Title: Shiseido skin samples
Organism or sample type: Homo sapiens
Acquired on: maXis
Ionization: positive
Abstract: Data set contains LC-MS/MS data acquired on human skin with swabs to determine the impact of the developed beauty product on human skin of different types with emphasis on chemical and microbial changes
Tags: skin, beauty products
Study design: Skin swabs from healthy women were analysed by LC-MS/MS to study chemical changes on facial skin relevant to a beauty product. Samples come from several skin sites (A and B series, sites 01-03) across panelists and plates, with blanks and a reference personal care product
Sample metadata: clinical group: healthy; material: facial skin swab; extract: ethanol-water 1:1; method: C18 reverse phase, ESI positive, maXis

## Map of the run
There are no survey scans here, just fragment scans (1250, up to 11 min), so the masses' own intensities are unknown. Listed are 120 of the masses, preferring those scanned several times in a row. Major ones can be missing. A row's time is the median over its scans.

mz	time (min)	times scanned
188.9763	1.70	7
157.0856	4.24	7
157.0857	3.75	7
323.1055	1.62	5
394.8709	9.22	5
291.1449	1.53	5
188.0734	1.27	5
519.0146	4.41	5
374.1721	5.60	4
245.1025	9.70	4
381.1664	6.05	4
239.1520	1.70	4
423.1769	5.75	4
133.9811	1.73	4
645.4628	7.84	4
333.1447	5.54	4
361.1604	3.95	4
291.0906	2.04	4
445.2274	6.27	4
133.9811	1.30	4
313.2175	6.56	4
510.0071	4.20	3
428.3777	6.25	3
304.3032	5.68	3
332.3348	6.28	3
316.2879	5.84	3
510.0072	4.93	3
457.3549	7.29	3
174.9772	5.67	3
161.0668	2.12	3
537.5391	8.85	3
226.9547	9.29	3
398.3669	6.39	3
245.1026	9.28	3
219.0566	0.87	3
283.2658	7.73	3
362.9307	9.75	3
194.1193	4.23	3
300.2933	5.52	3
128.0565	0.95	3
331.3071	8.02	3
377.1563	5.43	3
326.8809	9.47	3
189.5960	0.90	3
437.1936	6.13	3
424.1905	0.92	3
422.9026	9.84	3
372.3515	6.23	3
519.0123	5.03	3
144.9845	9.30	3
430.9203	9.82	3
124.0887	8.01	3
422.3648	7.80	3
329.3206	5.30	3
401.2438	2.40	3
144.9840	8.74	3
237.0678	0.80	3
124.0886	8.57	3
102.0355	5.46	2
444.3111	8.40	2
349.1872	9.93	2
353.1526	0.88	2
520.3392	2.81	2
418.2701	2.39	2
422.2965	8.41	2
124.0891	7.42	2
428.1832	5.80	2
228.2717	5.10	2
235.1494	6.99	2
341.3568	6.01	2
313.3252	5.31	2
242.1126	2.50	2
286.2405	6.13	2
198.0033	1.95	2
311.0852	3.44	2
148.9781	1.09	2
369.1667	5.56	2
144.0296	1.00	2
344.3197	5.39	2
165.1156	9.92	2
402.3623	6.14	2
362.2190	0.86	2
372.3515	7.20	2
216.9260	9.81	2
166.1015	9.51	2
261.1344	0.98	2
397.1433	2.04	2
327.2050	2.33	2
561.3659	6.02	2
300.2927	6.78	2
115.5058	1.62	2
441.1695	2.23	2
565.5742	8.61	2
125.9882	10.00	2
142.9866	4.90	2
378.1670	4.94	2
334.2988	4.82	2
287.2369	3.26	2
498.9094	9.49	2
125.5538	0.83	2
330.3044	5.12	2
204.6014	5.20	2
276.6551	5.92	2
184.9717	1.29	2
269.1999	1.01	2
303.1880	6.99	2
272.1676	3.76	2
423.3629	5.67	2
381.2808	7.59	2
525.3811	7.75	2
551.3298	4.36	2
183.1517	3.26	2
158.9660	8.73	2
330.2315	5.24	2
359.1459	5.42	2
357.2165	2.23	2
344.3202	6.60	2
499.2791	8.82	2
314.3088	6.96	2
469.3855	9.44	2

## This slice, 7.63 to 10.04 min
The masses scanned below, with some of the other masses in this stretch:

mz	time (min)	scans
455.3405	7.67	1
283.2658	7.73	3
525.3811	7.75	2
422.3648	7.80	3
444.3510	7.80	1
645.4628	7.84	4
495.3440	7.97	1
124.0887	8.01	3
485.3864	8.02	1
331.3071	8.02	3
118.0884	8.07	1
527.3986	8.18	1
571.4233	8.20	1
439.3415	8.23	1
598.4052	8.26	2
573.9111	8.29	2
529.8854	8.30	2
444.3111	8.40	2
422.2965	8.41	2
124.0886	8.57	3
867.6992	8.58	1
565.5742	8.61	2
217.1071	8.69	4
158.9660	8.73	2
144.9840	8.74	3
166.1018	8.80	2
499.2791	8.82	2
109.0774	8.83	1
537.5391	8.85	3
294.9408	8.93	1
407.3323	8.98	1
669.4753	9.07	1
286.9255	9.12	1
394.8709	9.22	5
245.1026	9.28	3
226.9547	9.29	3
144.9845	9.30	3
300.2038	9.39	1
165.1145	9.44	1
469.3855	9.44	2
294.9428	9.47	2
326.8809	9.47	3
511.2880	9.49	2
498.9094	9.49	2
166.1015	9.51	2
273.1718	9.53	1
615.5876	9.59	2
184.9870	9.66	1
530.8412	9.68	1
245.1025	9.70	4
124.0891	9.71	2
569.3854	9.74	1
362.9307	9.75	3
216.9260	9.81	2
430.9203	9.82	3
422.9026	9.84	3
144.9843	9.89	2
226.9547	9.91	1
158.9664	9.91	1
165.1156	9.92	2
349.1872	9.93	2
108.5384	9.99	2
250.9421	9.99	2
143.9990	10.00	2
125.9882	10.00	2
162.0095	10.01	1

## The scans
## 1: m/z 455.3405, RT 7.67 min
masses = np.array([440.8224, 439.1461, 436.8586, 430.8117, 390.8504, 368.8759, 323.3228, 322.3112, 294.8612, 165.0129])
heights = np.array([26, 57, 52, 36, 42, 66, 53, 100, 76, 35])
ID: Best ion formula, uncertain: C24H48NaO6+. This ion alone may not settle the call.

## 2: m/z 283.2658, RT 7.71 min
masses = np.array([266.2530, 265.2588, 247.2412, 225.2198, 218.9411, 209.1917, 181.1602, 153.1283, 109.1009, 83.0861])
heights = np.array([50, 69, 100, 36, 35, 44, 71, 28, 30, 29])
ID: Best ion formula, uncertain: C18H35O2+.

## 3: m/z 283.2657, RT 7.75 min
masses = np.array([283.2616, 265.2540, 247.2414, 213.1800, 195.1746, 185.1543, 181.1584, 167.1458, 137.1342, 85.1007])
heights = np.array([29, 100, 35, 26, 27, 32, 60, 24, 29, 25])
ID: Best ion formula, uncertain: C18H35O2+. Estimated probability 0.78.
Fragment ions: 283.2616 C18H35O2+ precursor | 265.2540 C18H33O+ (loss of H2O) | 247.2414 C18H31+ (loss of 2 H2O) | 195.1746 C13H23O+ (loss of C5H12O) | 185.1543 C11H21O2+ (loss of C7H14) | 181.1584 C12H21O+ | 137.1342 C10H17+ | 85.1007 C6H13+

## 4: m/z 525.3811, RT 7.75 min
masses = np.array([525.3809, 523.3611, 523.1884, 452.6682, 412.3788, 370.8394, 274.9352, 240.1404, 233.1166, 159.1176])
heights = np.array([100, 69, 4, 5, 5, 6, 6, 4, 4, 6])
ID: The ion is C28H54NaO7+. A better scan would help confirm this.

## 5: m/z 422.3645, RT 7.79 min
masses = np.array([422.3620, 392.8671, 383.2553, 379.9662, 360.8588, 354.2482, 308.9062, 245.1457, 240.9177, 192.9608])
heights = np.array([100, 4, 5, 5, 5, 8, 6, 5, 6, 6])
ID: Best ion formula, uncertain: C24H49NNaO3+. This ion alone may not settle the call.

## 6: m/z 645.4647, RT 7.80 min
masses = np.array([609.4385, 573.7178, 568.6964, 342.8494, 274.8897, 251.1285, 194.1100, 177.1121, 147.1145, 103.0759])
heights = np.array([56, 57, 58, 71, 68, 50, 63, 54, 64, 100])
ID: Precursor loses 2 H2O to 609.4385.

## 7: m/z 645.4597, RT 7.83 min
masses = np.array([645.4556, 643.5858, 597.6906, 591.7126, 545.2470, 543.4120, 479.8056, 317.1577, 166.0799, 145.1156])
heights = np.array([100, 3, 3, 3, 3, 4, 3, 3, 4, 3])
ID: Best ion formula, uncertain: C33H66NaO10+. This ion alone may not settle the call.

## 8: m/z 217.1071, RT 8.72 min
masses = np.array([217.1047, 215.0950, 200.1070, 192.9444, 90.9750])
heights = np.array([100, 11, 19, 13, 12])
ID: Reads as inorganic or metal-containing ion. A better scan would help confirm this. Estimated probability 0.75.

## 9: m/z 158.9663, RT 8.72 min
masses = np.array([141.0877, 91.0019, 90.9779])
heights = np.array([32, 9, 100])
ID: Reads as salt cluster ion. A better scan would help confirm this. Estimated probability 0.93.

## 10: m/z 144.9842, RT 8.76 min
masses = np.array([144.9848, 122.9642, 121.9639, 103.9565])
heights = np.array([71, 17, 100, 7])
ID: Best ion formula, uncertain: C5H2N2NaS+. A better scan would help confirm this. Much of the strong signal is not assigned to this ion.

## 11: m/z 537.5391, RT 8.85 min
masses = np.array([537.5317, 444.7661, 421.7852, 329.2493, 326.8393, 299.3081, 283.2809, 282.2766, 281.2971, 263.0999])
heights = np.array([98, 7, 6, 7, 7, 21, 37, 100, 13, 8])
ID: Tentatively N-[2-(hexadecanoylamino)ethyl]hexadecanamide, CCCCCCCCCCCCCCCC(=O)NCCNC(=O)CCCCCCCCCCCCCCC or a related isomer (C34H68N2O2, [M+H]+). Estimated probability 0.59. Class: Fatty Acyls. A better scan would help confirm this.
Fragment ions: 537.5317 C34H69N2O2+ precursor | 299.3081 C18H39N2O+ | 282.2766 C18H36NO+ | 281.2971 C18H37N2+

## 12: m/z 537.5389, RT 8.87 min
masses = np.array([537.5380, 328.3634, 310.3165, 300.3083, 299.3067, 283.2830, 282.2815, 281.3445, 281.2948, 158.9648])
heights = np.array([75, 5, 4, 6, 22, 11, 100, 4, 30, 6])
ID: Tentatively N-[2-(hexadecanoylamino)ethyl]hexadecanamide, CCCCCCCCCCCCCCCC(=O)NCCNC(=O)CCCCCCCCCCCCCCC or a related isomer (C34H68N2O2, [M+H]+). Estimated probability 0.53. Class: Fatty Acyls. A better scan would help confirm this.
Fragment ions: 537.5380 C34H69N2O2+ precursor | 299.3067 C18H39N2O+ | 282.2815 C18H36NO+ | 281.2948 C18H37N2+

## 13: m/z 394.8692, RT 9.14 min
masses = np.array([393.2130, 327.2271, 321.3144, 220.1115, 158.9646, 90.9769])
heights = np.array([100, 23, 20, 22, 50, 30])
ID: Reads as inorganic or metal-containing ion. A better scan would help confirm this. Estimated probability 0.76.

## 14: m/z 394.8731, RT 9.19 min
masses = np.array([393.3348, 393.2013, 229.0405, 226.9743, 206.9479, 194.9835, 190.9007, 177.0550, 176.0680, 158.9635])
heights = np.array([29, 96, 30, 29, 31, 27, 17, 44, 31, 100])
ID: Reads as inorganic or metal-containing ion. A better scan would help confirm this. Estimated probability 0.73.

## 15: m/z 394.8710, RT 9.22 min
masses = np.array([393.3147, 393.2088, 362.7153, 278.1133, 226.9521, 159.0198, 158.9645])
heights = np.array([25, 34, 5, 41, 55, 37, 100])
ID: Likely salt cluster ion: C3H7O8Cl2Na5K+. A better scan would help confirm this. Estimated probability 0.90.

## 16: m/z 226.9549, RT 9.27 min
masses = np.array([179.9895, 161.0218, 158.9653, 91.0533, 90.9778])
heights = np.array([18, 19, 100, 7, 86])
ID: Likely salt cluster ion: C3HO4F3Na3+. Estimated probability 0.97.

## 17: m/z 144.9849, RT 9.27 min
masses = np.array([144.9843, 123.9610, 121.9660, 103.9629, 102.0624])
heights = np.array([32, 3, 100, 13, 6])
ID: Best ion formula, uncertain: C5H2N2NaS+. A better scan would help confirm this. Much of the strong signal is not assigned to this ion.

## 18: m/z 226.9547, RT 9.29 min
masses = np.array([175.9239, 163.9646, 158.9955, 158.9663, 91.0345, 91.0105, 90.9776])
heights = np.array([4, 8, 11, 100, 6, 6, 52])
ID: Reads as inorganic or metal-containing ion. Estimated probability 0.80.

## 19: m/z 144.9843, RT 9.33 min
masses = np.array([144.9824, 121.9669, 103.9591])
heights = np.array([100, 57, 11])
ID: Best ion formula, uncertain: C5H2N2NaS+. A better scan would help confirm this.

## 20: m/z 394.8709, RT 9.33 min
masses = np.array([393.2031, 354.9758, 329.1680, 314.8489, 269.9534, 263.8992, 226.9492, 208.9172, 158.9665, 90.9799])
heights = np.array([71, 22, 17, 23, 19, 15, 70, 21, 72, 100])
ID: Reads as inorganic or metal-containing ion. Estimated probability 0.80.

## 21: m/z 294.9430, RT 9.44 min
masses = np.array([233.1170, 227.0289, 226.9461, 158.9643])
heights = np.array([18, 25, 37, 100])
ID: Reads as inorganic or metal-containing ion. A better scan would help confirm this. Estimated probability 0.76.

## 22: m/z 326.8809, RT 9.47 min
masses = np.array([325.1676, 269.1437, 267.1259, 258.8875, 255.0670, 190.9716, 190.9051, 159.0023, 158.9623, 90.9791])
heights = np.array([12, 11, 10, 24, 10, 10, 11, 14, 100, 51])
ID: Reads as inorganic or metal-containing ion. A better scan would help confirm this. Estimated probability 0.55.

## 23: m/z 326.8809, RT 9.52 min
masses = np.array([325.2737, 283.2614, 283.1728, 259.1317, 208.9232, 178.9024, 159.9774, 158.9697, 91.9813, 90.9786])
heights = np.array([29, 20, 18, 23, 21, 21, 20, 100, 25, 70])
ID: Reads as inorganic or metal-containing ion. A better scan would help confirm this. Estimated probability 0.65.

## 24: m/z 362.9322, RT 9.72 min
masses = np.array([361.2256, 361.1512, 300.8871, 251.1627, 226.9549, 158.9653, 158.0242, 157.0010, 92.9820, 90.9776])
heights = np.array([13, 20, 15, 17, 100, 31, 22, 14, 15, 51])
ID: Reads as inorganic or metal-containing ion. Estimated probability 0.80.

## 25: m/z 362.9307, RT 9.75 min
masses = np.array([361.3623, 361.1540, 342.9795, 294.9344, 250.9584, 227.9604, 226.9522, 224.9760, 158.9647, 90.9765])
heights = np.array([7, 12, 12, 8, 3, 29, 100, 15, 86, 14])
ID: Reads as inorganic or metal-containing ion. Estimated probability 0.80.

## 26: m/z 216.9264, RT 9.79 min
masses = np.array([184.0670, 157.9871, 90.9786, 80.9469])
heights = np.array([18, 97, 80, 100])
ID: Reads as inorganic or metal-containing ion. A better scan would help confirm this. Estimated probability 0.78.

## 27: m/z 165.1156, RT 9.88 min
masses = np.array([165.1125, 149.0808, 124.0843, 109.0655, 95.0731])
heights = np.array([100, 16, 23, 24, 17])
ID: Best ion formula, uncertain: C8H13N4+. A better scan would help confirm this.

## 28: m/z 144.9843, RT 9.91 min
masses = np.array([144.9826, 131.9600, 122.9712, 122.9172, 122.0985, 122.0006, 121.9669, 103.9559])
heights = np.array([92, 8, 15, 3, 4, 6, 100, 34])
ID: Best ion formula, uncertain: C5H2N2NaS+. A better scan would help confirm this. Much of the strong signal is not assigned to this ion.

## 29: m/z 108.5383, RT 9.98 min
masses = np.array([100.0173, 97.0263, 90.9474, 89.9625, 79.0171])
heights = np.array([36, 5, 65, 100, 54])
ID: Reads as inorganic or metal-containing ion. A better scan would help confirm this. Estimated probability 0.74.

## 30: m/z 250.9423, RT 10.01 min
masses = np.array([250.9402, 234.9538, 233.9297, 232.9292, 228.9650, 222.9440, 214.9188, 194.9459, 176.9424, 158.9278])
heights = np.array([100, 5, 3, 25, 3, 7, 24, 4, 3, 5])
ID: Reads as inorganic or metal-containing ion. A better scan would help confirm this. Estimated probability 0.55.

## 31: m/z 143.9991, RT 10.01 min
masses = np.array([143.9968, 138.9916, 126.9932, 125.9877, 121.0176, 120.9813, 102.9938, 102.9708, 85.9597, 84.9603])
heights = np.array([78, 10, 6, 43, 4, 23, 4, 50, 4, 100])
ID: Reads as inorganic or metal-containing ion. Estimated probability 0.80.

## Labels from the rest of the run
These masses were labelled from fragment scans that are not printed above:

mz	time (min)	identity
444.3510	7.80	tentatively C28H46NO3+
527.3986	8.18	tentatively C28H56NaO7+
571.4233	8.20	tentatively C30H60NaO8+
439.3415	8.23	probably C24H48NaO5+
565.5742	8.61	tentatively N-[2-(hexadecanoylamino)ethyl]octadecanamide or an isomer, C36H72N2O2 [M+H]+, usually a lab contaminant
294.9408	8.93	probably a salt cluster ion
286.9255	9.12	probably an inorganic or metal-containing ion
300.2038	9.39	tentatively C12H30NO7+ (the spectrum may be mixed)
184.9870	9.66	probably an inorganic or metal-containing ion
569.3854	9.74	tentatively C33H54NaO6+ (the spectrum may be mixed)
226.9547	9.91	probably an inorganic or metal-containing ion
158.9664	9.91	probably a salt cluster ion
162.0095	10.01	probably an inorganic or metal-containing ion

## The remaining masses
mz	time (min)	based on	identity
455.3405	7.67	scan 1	tentatively C24H48NaO6+
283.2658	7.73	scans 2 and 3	tentatively C18H35O2+
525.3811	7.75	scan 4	probably C28H54NaO7+
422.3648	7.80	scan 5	tentatively C24H49NNaO3+
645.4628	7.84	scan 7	tentatively C33H66NaO10+
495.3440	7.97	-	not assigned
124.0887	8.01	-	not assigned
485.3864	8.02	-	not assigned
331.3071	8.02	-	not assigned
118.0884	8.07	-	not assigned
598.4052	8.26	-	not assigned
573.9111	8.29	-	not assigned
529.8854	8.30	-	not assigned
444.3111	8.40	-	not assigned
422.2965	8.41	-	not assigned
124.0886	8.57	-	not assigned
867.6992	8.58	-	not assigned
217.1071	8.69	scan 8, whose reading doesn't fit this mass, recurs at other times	not assigned (perhaps background, or a peak's tail)
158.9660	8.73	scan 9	probably a salt cluster ion
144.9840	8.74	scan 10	tentatively C5H2N2NaS+ (the spectrum may be mixed)
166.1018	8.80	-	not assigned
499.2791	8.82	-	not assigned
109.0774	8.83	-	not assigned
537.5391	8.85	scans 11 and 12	tentatively N-[2-(hexadecanoylamino)ethyl]hexadecanamide or an isomer, C34H68N2O2 [M+H]+, usually a lab contaminant
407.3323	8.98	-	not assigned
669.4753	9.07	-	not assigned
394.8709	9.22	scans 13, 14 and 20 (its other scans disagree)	probably an inorganic or metal-containing ion
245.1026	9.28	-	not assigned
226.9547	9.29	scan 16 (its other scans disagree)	probably a salt cluster ion
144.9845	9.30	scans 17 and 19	tentatively C5H2N2NaS+ (the spectrum may be mixed)
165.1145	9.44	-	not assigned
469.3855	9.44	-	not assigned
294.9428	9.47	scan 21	probably an inorganic or metal-containing ion
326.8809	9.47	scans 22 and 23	probably an inorganic or metal-containing ion
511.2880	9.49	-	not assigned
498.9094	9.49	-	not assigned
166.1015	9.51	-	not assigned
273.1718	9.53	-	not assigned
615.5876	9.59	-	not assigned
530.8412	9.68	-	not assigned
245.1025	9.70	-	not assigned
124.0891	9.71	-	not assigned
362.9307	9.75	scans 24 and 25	probably an inorganic or metal-containing ion
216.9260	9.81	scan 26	probably an inorganic or metal-containing ion
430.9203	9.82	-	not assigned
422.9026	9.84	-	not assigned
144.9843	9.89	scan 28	tentatively C5H2N2NaS+ (the spectrum may be mixed)
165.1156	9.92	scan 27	tentatively C8H13N4+
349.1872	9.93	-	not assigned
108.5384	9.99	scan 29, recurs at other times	probably an inorganic or metal-containing ion (perhaps background, or a peak's tail)
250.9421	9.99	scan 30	probably an inorganic or metal-containing ion
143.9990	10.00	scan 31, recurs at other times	probably an inorganic or metal-containing ion (perhaps background, or a peak's tail)
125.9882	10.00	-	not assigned